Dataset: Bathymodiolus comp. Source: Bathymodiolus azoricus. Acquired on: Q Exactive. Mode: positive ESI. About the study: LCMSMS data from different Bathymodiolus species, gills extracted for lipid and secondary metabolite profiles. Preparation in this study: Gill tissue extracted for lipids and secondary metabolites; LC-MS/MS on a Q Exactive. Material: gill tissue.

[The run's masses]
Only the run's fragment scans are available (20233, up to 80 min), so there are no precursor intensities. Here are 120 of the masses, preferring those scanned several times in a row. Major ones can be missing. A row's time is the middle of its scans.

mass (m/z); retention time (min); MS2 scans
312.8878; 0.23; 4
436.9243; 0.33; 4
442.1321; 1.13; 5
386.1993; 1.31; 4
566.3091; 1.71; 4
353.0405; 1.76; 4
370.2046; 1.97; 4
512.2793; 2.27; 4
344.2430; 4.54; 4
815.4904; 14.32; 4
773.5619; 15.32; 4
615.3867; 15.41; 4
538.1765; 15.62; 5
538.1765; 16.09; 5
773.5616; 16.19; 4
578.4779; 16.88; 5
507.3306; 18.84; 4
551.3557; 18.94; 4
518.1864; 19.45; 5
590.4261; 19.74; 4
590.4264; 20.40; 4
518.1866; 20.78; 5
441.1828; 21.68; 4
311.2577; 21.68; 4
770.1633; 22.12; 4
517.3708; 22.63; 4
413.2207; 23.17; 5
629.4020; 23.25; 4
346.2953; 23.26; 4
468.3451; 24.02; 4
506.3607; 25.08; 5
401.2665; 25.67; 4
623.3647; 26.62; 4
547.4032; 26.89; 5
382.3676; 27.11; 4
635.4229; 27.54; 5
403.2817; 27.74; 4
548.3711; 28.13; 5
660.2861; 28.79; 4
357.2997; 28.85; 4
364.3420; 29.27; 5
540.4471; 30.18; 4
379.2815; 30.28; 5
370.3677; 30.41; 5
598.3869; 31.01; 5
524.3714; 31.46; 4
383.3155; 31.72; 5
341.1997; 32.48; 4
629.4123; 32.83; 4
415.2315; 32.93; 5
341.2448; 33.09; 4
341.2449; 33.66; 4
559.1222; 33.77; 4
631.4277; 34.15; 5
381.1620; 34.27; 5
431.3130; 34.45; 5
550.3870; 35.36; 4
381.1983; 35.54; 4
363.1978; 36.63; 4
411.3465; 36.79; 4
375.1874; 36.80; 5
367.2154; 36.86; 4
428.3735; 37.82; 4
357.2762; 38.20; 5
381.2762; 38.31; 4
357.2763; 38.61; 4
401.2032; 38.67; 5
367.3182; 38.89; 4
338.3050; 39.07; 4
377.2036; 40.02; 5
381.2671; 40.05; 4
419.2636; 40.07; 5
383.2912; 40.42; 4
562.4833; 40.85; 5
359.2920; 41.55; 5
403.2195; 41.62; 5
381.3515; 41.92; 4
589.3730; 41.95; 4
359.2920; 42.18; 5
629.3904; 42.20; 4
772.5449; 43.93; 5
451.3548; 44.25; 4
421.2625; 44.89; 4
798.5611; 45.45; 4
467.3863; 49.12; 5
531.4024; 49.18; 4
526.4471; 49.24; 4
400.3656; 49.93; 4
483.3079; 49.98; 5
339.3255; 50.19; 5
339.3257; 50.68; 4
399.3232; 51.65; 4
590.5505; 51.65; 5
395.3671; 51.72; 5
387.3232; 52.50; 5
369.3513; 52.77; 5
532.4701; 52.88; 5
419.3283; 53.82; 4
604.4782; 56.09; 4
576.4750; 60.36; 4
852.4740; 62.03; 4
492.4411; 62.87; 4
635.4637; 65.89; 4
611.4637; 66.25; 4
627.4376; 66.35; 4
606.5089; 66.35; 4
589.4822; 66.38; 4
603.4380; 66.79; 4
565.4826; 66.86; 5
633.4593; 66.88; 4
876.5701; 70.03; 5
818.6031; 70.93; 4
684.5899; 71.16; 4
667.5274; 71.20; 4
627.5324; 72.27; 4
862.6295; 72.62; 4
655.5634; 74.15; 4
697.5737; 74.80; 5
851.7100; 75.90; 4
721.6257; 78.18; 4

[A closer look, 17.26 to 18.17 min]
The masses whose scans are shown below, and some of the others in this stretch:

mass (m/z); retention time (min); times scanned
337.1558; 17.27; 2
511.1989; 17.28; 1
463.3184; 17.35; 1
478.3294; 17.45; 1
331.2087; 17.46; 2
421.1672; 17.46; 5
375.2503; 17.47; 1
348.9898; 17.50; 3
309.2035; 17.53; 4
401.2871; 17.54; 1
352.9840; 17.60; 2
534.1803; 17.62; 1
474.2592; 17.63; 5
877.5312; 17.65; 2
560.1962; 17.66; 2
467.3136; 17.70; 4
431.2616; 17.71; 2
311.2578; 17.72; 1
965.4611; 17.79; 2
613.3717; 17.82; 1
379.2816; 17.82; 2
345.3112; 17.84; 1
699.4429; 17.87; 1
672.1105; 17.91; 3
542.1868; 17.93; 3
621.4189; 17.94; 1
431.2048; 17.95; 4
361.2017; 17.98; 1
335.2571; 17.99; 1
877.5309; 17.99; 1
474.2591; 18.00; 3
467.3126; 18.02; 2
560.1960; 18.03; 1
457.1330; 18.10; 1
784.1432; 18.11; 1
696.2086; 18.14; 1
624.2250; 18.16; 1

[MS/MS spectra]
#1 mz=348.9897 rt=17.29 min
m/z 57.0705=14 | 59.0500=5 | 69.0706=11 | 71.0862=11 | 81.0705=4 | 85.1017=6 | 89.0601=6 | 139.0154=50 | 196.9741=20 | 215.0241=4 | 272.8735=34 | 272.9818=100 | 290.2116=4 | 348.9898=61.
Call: Fragment formulas: 85.1017 C6H13+, 71.0862 C5H11+, 69.0706 C5H9+, 57.0705 C4H9+. The ion is C9H18Cl3NaO4P+.

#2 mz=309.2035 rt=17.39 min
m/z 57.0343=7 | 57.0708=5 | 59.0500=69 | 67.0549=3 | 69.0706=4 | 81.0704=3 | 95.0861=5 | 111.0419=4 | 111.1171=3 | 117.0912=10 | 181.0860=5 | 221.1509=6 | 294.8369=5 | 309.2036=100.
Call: Ion C16H30NaO4+, likely [M+Na]+ of C16H30O4; structure open.
Chance of each structure for C16H30O4 [M+Na]+: 3-butanoyloxydodecanoic acid, CCCCCCCCCC(CC(=O)O)OC(=O)CCC (0.15); CCCCCCCCCCC(OC(=O)CCC)C(=O)O (in silico) (0.03); other (0.82)

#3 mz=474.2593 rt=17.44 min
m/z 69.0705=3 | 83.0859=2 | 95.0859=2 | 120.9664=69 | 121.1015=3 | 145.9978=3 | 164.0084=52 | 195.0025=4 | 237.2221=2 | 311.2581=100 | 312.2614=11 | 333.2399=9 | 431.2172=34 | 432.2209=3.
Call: Ion C21H42NNaO7P+, likely [M+Na]+ of C21H42NO7P; structure open. Class: Glycerophospholipids.

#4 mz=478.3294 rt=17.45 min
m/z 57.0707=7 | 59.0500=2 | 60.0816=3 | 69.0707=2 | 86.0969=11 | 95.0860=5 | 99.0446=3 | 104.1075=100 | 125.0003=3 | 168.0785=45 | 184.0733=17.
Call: Likely the lipid LPC O-16:2 (C24H48NO6P, [M+H]+).

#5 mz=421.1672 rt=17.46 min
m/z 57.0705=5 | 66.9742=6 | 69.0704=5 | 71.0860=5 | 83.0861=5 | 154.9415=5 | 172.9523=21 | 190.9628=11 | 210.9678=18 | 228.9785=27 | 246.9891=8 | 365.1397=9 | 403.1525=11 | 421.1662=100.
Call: Small ions: 83.0861 C6H11+, 71.0860 C5H11+, 69.0704 C5H9+, 57.0705 C4H9+. Formula: undetermined. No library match.

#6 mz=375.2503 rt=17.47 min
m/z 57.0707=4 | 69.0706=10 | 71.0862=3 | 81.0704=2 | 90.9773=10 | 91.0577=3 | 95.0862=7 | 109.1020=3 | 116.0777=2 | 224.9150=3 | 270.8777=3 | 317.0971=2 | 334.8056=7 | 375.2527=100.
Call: Small ions: 109.1020 C8H13+, 95.0862 C7H11+, 81.0704 C6H9+, 71.0862 C5H11+, 69.0706 C5H9+. Formula: undetermined. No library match.

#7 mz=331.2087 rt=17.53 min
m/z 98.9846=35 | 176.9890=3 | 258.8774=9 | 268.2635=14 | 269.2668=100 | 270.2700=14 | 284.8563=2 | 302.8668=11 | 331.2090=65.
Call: The ion is C15H32NaO6+. This ion alone may not settle the call. Some main peaks are unassigned, so the spectrum may be mixed.

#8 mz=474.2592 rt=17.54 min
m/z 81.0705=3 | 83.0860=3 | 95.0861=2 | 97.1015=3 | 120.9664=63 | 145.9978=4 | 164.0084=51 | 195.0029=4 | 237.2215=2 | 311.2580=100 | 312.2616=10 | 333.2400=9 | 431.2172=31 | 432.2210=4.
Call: Assigned ions: 431.2172 C19H37NaO7P+, 311.2580 C19H35O3+, 164.0084 C2H8NNaO4P+. Ion C21H42NNaO7P+, likely [M+Na]+ of C21H42NO7P; structure open. Class: Glycerophospholipids.

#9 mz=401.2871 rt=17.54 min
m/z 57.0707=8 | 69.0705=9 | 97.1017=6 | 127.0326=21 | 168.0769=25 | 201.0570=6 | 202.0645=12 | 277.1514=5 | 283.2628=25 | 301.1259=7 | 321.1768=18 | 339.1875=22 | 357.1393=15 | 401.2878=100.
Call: Small ions: 168.0769 C7H10N3O2+, 97.1017 C7H13+, 69.0705 C5H9+. Formula: undetermined. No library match.

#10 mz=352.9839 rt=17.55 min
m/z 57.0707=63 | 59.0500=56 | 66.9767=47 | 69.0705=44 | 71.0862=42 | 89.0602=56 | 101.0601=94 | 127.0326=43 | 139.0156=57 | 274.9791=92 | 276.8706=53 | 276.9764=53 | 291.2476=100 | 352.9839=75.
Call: Small ions: 101.0601 C5H9O2+, 89.0602 C4H9O2+, 71.0862 C5H11+, 69.0705 C5H9+. Formula: undetermined. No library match.

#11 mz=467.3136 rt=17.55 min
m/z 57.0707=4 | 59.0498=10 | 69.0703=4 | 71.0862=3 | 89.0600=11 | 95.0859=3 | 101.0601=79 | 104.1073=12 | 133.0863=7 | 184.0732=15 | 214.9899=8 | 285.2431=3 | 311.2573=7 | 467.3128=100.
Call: Small ions: 133.0863 C6H13O3+, 104.1073 C5H14NO+, 101.0601 C5H9O2+, 89.0600 C4H9O2+, 59.0498 C3H7O+. Formula: undetermined. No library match.

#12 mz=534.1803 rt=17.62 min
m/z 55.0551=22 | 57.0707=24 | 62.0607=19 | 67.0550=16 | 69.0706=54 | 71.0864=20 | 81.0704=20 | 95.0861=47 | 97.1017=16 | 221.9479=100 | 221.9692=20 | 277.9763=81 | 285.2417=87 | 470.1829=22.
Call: Small ions: 97.1017 C7H13+, 95.0861 C7H11+, 81.0704 C6H9+, 69.0706 C5H9+, 62.0607 C2H8NO+. Formula: undetermined. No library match.

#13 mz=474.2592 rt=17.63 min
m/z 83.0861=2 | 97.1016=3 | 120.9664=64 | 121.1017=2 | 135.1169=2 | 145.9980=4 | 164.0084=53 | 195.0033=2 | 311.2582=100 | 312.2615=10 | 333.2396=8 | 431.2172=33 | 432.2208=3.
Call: Ion C21H42NNaO7P+, likely [M+Na]+ of C21H42NO7P; structure open. Class: Glycerophospholipids.

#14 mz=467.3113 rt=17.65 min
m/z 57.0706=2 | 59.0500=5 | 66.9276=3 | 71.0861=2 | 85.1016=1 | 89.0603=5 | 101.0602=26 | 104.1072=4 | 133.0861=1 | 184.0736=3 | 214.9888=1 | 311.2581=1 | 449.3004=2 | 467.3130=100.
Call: Ion C25H43N2O6+; neutral C25H42N2O6, RDBE 6; structure open.

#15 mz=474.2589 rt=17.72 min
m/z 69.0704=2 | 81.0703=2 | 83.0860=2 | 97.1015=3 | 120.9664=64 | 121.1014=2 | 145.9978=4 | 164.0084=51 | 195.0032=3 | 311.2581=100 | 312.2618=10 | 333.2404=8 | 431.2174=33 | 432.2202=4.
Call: Ion C21H42NNaO7P+, likely [M+Na]+ of C21H42NO7P; structure open. Class: Glycerophospholipids.

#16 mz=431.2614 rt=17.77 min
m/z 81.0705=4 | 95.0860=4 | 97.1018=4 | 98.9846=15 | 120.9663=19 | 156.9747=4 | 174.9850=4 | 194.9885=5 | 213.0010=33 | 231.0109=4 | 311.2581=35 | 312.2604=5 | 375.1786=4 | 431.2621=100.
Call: Best ion formula, uncertain: C20H40NaO8+. This ion alone may not settle the call.

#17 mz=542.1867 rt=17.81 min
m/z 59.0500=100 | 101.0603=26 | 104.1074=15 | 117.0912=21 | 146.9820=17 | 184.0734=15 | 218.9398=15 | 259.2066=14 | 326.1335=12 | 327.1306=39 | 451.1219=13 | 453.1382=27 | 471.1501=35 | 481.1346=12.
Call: Small ions: 117.0912 C6H13O2+, 104.1074 C5H14NO+, 101.0603 C5H9O2+. Formula: undetermined. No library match.

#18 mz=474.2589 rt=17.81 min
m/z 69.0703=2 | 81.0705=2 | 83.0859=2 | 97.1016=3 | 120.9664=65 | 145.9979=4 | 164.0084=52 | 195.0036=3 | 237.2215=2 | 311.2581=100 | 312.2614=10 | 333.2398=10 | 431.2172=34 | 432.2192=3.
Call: Ion C21H42NNaO7P+, likely [M+Na]+ of C21H42NO7P; structure open. Class: Glycerophospholipids.

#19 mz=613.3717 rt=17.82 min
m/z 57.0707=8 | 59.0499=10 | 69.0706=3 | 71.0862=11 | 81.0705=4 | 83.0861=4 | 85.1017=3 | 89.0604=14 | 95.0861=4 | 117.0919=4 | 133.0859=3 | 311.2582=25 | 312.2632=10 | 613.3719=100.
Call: Best ion formula, uncertain: C34H54NaO8+. A better scan would help confirm this.

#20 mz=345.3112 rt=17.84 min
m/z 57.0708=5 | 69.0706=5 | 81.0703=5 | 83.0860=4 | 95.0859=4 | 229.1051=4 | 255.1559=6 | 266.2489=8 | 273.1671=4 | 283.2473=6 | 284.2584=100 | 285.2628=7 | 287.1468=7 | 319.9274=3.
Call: Small ions: 81.0703 C6H9+, 69.0706 C5H9+. Formula candidates: C19H41N2O3+ 0.47. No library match.

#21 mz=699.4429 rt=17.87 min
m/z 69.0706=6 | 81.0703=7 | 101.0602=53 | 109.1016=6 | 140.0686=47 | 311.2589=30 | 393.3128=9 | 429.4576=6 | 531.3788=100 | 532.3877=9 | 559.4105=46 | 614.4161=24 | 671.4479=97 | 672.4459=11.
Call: Small ions: 109.1016 C8H13+, 101.0602 C5H9O2+, 81.0703 C6H9+, 69.0706 C5H9+. Formula: undetermined. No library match.

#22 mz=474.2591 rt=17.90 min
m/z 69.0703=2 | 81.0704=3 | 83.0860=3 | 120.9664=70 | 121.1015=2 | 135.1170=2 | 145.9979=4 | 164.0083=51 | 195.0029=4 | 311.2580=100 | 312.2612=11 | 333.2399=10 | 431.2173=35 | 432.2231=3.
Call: Fragment formulas: 431.2173 C19H37NaO7P+, 333.2399 C19H34NaO3+, 311.2580 C19H35O3+, 195.0029 C3H9NaO6P+, 164.0083 C2H8NNaO4P+. Ion C21H42NNaO7P+, likely [M+Na]+ of C21H42NO7P; structure open. Class: Glycerophospholipids.

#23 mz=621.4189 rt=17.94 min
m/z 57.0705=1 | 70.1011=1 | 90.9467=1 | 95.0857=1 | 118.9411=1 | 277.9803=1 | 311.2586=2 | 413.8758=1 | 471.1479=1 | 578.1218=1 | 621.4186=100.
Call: The ion is C30H62NaO11+. This ion alone may not settle the call.

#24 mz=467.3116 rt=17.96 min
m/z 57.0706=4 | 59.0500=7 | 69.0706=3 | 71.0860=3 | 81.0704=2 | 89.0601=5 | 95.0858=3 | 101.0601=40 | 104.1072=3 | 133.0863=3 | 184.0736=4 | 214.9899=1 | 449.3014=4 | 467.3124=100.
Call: C25H43N2O6+ fits the precursor's mass; [M+H]+ of C25H42N2O6. Structure not assigned.

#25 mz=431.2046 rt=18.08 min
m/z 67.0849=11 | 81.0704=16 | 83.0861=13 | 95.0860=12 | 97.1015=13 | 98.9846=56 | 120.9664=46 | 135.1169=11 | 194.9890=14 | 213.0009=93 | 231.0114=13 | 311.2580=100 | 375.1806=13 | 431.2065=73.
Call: Small ions: 135.1169 C10H15+, 97.1015 C7H13+, 95.0860 C7H11+, 83.0861 C6H11+, 81.0704 C6H9+. Formula: undetermined. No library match.

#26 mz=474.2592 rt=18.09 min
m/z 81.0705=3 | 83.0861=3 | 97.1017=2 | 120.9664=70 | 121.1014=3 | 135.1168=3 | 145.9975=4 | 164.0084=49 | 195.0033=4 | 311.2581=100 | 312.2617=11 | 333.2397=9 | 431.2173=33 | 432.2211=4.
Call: Ion C21H42NNaO7P+, likely [M+Na]+ of C21H42NO7P; structure open. Class: Glycerophospholipids.

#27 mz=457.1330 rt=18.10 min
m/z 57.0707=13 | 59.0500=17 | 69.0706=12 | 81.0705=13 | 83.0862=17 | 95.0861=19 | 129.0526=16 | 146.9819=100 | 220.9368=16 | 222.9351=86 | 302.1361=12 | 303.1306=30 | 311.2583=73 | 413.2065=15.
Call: Small ions: 95.0861 C7H11+, 83.0862 C6H11+, 81.0705 C6H9+, 69.0706 C5H9+. Formula: undetermined. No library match.

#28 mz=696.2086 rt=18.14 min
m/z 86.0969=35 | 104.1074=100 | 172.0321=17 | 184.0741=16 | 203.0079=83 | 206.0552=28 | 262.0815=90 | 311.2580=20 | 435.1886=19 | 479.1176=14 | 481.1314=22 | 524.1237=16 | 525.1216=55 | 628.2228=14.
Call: Small ions: 104.1074 C5H14NO+, 86.0969 C5H12N+. Formula candidates: C22H44NNaO20P+ 0.28. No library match.

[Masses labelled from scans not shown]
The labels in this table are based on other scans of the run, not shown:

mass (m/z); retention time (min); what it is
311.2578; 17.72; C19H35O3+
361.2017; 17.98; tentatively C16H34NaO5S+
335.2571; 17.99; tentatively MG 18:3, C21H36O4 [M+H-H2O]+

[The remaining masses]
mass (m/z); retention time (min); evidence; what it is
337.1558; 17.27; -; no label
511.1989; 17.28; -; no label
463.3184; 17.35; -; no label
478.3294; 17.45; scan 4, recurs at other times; likely LPC O-16:2, C24H48NO6P [M+H]+ (perhaps background, or a peak's tail)
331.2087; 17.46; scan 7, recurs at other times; probably C15H32NaO6+ (the spectrum may be mixed) (perhaps background, or a peak's tail)
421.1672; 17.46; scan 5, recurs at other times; no label (perhaps background, or a peak's tail)
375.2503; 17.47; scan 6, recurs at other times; no label (perhaps background, or a peak's tail)
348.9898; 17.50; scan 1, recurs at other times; probably C9H18Cl3NaO4P+ (perhaps background, or a peak's tail)
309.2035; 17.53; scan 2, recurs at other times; probably C16H30O4 [M+Na]+ (perhaps background, or a peak's tail)
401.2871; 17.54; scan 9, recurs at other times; no label (perhaps background, or a peak's tail)
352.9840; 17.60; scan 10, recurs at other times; no label (perhaps background, or a peak's tail)
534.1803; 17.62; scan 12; no label
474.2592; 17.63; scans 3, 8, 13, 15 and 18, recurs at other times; probably C21H42NO7P [M+Na]+ (perhaps background, or a peak's tail)
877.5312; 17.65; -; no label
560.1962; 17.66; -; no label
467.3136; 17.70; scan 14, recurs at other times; C25H43N2O6+ (perhaps background, or a peak's tail)
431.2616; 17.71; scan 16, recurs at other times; tentatively C20H40NaO8+ (perhaps background, or a peak's tail)
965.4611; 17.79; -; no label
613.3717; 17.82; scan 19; tentatively C34H54NaO8+
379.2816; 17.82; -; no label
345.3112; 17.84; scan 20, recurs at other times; no label (perhaps background, or a peak's tail)
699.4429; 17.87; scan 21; no label
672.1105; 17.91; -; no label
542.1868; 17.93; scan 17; no label
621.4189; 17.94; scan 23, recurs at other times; probably C30H62NaO11+ (perhaps background, or a peak's tail)
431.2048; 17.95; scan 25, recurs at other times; no label (perhaps background, or a peak's tail)
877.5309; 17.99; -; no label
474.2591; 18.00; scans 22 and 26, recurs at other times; probably C21H42NO7P [M+Na]+ (perhaps background, or a peak's tail)
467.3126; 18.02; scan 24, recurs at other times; probably C25H42N2O6 [M+H]+ (perhaps background, or a peak's tail)
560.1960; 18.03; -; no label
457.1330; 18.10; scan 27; no label
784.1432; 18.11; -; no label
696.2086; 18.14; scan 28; no label
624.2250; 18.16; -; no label